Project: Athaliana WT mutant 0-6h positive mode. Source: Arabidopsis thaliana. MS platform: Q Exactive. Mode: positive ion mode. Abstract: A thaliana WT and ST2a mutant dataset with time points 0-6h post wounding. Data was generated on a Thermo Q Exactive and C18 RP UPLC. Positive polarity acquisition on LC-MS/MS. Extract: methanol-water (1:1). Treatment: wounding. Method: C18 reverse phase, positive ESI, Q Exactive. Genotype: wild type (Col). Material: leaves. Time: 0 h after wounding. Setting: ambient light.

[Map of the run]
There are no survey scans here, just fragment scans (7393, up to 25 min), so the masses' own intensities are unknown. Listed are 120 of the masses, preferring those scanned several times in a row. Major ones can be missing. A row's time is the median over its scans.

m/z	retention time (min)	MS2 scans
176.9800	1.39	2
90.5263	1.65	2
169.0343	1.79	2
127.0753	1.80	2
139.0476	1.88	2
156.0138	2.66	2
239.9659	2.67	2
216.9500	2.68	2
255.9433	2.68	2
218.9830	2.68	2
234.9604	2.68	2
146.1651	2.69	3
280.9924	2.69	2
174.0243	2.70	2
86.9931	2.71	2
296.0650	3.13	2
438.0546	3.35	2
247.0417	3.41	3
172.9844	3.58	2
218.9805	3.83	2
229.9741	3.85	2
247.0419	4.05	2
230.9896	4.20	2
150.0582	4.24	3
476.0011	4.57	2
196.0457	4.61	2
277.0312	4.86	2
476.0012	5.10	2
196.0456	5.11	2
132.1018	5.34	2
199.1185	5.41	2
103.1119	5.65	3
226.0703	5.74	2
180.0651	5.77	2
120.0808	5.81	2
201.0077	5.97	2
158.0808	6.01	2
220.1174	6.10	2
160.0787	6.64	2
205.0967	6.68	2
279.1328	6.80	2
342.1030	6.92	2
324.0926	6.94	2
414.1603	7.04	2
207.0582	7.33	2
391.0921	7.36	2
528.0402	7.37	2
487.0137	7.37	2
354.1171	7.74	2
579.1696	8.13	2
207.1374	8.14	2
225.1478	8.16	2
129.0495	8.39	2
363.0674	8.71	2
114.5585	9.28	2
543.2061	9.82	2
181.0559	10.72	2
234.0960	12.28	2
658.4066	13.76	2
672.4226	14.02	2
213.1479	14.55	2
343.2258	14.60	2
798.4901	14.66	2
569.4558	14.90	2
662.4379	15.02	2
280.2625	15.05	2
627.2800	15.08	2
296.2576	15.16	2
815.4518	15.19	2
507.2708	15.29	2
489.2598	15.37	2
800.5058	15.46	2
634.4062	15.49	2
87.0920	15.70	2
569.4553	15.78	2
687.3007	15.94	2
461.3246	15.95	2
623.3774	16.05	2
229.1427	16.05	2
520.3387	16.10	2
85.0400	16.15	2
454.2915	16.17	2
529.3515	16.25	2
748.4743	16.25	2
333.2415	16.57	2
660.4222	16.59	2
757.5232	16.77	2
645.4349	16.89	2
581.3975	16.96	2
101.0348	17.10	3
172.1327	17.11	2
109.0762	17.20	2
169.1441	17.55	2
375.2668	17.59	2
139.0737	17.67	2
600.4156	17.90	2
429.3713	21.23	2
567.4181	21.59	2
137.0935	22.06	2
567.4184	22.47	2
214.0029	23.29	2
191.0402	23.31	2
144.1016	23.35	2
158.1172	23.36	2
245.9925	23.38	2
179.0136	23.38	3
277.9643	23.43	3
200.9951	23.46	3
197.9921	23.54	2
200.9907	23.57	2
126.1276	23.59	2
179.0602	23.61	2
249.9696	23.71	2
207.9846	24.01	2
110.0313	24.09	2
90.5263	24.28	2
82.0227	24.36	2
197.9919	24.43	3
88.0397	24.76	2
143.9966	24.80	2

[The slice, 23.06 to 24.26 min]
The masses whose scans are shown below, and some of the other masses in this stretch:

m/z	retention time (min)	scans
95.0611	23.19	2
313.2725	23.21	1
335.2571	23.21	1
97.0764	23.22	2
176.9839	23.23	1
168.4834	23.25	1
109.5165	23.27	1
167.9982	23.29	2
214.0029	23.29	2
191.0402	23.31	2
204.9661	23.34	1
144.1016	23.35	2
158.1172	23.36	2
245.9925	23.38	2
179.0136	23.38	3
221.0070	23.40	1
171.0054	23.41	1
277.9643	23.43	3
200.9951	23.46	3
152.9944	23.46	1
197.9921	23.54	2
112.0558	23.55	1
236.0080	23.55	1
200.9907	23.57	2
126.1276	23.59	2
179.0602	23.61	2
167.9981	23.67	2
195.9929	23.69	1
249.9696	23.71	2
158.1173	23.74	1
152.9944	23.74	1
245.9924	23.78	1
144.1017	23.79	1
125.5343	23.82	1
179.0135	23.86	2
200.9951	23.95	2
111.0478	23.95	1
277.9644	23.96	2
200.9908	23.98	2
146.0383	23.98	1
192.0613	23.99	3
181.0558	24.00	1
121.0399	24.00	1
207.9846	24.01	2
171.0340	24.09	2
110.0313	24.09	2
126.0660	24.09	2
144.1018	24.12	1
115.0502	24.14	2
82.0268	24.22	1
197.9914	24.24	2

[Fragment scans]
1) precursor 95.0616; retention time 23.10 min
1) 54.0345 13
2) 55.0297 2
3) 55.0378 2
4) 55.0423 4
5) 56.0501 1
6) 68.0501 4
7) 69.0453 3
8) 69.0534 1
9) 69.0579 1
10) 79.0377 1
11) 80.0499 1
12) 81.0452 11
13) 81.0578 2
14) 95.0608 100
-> Composition C5H7N2+; not identified further.
Peaks:
m/z 54.0345 C3H4N+ loss of C2H3N
m/z 55.0297 C2H3N2+ loss of C3H4
m/z 56.0501 C3H6N+ loss of C2HN
m/z 68.0501 C4H6N+ loss of HCN
m/z 69.0453 C3H5N2+ loss of C2H2
m/z 81.0452 C4H5N2+ loss of CH2
m/z 95.0608 C5H7N2+ (precursor)

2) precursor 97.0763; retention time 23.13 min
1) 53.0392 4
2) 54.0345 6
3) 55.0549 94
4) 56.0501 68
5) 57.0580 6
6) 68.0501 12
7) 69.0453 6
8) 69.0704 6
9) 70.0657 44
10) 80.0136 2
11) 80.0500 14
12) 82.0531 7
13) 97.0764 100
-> Composition C5H9N2+; not identified further.
Peaks:
m/z 54.0345 C3H4N+ loss of C2H5N
m/z 55.0549 C4H7+ loss of CH2N2
m/z 56.0501 C3H6N+ loss of C2H3N
m/z 68.0501 C4H6N+ loss of CH3N
m/z 69.0453 C3H5N2+ loss of C2H4
m/z 70.0657 C4H8N+ loss of HCN
m/z 80.0500 C5H6N+ loss of NH3
m/z 97.0764 C5H9N2+ (precursor)

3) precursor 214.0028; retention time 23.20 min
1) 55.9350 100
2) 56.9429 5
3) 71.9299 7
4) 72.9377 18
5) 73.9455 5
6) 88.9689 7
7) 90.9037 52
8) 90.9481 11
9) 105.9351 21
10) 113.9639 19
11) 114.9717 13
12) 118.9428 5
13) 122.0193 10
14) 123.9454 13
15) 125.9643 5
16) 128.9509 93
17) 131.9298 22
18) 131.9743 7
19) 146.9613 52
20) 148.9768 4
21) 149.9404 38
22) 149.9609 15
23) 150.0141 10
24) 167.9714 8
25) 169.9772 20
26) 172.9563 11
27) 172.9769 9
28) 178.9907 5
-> Reads as inorganic or metal-containing ion.

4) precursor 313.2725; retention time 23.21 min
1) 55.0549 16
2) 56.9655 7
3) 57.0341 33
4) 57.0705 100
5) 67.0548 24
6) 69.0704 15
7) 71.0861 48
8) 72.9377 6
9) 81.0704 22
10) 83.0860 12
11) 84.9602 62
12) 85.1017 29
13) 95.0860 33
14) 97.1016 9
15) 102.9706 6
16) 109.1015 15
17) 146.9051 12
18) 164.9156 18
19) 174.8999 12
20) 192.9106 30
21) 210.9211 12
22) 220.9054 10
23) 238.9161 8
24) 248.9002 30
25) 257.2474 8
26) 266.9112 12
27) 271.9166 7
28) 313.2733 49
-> Composition C19H37O3+; not identified further.
Peaks:
m/z 55.0549 C4H7+
m/z 57.0341 C3H5O+
m/z 57.0705 C4H9+
m/z 67.0548 C5H7+
m/z 69.0704 C5H9+
m/z 71.0861 C5H11+
m/z 81.0704 C6H9+
m/z 83.0860 C6H11+
m/z 85.1017 C6H13+
m/z 95.0860 C7H11+
m/z 97.1016 C7H13+
m/z 109.1015 C8H13+
m/z 257.2474 C16H33O2+ loss of C3H4O
m/z 313.2733 C19H37O3+ (precursor)

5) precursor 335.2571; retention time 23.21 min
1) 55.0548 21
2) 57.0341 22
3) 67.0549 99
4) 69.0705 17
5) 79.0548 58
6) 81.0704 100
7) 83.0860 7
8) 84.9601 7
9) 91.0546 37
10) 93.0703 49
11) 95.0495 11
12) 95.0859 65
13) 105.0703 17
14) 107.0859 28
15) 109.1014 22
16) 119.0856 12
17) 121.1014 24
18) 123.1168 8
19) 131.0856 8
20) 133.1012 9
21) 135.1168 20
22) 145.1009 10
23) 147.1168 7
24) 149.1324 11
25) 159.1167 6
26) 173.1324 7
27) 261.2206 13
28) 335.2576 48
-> Composition C21H35O3+; not identified further.
Peaks:
m/z 55.0548 C4H7+
m/z 57.0341 C3H5O+
m/z 67.0549 C5H7+
m/z 69.0705 C5H9+
m/z 79.0548 C6H7+
m/z 81.0704 C6H9+
m/z 83.0860 C6H11+
m/z 91.0546 C7H7+
m/z 93.0703 C7H9+
m/z 95.0495 C6H7O+
m/z 95.0859 C7H11+
m/z 105.0703 C8H9+
m/z 107.0859 C8H11+
m/z 109.1014 C8H13+
m/z 119.0856 C9H11+
m/z 121.1014 C9H13+
m/z 123.1168 C9H15+
m/z 131.0856 C10H11+
m/z 133.1012 C10H13+
m/z 135.1168 C10H15+
m/z 145.1009 C11H13+
m/z 147.1168 C11H15+
m/z 149.1324 C11H17+
m/z 159.1167 C12H15+
m/z 173.1324 C13H17+
m/z 335.2576 C21H35O3+ (precursor)

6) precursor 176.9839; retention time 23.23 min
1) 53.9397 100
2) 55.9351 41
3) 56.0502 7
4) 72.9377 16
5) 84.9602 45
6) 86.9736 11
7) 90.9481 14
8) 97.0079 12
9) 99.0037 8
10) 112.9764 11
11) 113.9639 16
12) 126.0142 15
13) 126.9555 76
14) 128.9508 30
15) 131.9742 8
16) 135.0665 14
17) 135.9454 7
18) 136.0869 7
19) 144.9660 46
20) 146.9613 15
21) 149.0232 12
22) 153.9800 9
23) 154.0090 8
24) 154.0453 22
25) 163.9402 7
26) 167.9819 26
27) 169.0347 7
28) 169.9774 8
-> Reads as inorganic or metal-containing ion.

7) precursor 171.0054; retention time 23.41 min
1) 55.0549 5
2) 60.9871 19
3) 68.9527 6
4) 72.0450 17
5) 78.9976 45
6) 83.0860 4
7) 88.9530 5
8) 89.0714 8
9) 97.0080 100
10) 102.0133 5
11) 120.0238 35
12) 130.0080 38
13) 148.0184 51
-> Unknown.

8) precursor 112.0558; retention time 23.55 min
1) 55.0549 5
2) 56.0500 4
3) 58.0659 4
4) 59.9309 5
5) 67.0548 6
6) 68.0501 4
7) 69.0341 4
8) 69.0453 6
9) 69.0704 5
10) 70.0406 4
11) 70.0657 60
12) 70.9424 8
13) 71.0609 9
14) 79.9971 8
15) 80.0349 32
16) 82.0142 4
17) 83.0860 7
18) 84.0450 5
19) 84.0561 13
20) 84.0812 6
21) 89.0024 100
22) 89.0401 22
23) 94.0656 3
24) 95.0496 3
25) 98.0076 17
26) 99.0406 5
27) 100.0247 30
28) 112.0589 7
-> Unknown.

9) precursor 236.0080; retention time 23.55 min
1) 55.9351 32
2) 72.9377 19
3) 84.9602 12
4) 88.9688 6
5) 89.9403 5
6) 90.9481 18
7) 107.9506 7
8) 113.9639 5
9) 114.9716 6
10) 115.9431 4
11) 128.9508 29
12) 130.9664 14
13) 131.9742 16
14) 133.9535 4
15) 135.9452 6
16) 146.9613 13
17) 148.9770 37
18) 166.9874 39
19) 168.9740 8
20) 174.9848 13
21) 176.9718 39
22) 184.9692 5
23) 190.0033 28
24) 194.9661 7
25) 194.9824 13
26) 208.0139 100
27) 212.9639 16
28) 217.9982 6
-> Reads as inorganic or metal-containing ion.

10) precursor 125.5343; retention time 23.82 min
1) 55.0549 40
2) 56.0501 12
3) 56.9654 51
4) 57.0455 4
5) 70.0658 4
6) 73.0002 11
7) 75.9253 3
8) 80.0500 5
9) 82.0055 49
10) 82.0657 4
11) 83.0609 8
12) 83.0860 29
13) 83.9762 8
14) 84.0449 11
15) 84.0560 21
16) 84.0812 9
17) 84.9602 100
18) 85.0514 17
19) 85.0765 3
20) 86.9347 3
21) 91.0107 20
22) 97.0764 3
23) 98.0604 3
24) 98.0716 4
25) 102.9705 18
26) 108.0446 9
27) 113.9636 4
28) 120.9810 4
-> No annotation.

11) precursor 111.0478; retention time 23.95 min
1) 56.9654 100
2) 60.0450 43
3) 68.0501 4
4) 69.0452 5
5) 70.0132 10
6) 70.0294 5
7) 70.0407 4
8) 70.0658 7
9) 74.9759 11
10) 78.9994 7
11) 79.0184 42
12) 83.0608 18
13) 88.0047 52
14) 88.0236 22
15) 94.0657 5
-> No annotation.

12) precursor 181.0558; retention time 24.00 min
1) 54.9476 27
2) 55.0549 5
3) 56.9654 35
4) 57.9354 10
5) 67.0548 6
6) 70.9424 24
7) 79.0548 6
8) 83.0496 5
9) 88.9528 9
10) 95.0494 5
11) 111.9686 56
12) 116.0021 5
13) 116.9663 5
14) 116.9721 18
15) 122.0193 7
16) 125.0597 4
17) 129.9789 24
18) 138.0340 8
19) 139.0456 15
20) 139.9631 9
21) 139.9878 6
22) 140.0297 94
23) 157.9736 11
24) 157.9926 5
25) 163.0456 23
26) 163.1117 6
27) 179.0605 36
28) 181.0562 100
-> Neutral losses: H2O to 163.0456, C2H2O to 139.0456.

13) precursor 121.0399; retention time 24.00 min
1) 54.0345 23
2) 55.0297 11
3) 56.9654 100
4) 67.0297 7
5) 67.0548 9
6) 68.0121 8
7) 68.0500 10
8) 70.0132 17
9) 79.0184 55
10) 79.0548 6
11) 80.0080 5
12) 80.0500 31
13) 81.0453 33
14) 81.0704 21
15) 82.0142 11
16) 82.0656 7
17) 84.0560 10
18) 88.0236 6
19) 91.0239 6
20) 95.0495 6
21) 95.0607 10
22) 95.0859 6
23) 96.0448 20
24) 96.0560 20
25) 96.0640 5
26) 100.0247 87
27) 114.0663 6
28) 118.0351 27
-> By mass alone: 81.0453 C4H5N2+, 79.0184 C5H3O+, 67.0297 C3H3N2+, 55.0297 C2H3N2+, 54.0345 C3H4N+.

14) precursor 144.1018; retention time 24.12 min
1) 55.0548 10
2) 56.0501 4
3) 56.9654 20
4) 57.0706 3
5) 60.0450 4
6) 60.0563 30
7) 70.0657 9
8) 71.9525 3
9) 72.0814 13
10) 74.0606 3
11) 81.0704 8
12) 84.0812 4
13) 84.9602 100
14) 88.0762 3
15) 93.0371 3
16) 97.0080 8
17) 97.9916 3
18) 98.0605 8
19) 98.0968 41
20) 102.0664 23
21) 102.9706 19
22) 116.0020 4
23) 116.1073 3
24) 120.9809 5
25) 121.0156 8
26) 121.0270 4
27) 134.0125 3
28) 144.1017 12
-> Composition C7H14NO2+; not identified further.

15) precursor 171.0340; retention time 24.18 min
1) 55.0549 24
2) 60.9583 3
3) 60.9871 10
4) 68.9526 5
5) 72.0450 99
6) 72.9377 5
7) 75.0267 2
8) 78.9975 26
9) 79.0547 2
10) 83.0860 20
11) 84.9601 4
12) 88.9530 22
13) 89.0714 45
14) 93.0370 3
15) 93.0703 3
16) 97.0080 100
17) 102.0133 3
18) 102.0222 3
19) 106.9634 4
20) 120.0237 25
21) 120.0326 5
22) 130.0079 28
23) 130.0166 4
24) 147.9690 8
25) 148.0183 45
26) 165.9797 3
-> By mass alone: 55.0549 C4H7+.

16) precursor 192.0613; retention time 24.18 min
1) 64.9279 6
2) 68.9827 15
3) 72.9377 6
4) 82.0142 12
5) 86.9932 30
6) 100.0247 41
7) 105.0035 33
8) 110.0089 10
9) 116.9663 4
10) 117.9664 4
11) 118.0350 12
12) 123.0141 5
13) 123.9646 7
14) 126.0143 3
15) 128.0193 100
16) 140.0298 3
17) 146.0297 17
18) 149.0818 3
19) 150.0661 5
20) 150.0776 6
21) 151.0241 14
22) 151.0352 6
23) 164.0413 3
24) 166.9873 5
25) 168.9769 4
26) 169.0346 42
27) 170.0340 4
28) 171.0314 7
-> No confident match or formula.

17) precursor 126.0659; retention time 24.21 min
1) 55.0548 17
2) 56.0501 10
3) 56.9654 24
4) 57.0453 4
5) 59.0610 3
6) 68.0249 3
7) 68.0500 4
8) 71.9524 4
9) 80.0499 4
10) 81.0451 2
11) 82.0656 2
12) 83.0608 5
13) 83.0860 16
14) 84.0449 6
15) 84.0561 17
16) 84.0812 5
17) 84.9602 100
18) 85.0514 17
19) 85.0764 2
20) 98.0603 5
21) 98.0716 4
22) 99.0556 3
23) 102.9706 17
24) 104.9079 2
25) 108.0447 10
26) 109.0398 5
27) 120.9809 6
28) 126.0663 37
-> Ion C5H8N3O+, likely [M+H]+ of C5H7N3O; structure open.

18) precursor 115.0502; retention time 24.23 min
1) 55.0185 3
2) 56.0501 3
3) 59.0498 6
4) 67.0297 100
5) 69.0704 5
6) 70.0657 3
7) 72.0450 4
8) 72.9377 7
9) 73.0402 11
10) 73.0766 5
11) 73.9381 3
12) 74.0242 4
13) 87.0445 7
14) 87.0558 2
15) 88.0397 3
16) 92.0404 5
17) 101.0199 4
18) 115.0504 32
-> Best ion formula, uncertain: C4H7N2O2+.
Peaks:
m/z 59.0498 C3H7O+ loss of CN2O
m/z 67.0297 C3H3N2+ loss of CH4O2
m/z 72.0450 C3H6NO+ loss of HNCO
m/z 73.0402 C2H5N2O+ loss of C2H2O
m/z 74.0242 C2H4NO2+ loss of C2H3N
m/z 115.0504 C4H7N2O2+ (precursor)

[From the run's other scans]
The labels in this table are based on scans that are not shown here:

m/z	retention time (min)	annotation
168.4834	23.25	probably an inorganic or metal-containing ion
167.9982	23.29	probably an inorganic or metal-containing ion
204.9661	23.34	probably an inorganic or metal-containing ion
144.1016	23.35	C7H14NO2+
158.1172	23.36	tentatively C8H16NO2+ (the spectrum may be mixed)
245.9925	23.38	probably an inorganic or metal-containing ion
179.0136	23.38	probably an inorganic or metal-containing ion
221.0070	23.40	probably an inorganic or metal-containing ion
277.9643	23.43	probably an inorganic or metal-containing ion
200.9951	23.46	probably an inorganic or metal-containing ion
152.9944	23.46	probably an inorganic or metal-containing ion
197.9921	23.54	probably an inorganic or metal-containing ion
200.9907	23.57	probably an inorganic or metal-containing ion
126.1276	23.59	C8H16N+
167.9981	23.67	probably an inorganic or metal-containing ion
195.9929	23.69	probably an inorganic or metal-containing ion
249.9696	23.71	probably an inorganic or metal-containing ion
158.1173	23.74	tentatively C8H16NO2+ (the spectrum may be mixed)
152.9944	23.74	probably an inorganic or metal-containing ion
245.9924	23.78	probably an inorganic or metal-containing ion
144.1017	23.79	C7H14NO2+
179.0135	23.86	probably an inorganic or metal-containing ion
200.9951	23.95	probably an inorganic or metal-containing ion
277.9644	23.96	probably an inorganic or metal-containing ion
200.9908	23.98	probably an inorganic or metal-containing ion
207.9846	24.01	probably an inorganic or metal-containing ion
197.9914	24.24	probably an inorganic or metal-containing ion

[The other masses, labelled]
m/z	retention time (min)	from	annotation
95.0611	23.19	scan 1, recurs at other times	C5H7N2+ (perhaps background, or a peak's tail)
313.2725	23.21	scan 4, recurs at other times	C19H37O3+ (perhaps background, or a peak's tail)
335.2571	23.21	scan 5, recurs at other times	C21H35O3+ (perhaps background, or a peak's tail)
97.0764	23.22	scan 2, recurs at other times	C5H9N2+ (perhaps background, or a peak's tail)
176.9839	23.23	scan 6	probably an inorganic or metal-containing ion
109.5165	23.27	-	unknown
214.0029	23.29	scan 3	probably an inorganic or metal-containing ion
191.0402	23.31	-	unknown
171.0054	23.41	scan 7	unknown
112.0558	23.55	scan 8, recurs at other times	unknown (perhaps background, or a peak's tail)
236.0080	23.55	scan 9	probably an inorganic or metal-containing ion
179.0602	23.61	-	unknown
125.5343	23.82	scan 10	unknown
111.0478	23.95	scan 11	unknown
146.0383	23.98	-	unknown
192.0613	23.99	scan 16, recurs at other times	unknown (perhaps background, or a peak's tail)
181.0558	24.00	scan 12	unknown
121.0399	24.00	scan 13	unknown
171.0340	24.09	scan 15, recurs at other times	unknown (perhaps background, or a peak's tail)
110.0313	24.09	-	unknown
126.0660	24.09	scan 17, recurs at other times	probably C5H7N3O [M+H]+ (perhaps background, or a peak's tail)
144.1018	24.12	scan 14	probably C7H14NO2+
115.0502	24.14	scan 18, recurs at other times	tentatively C4H7N2O2+ (perhaps background, or a peak's tail)
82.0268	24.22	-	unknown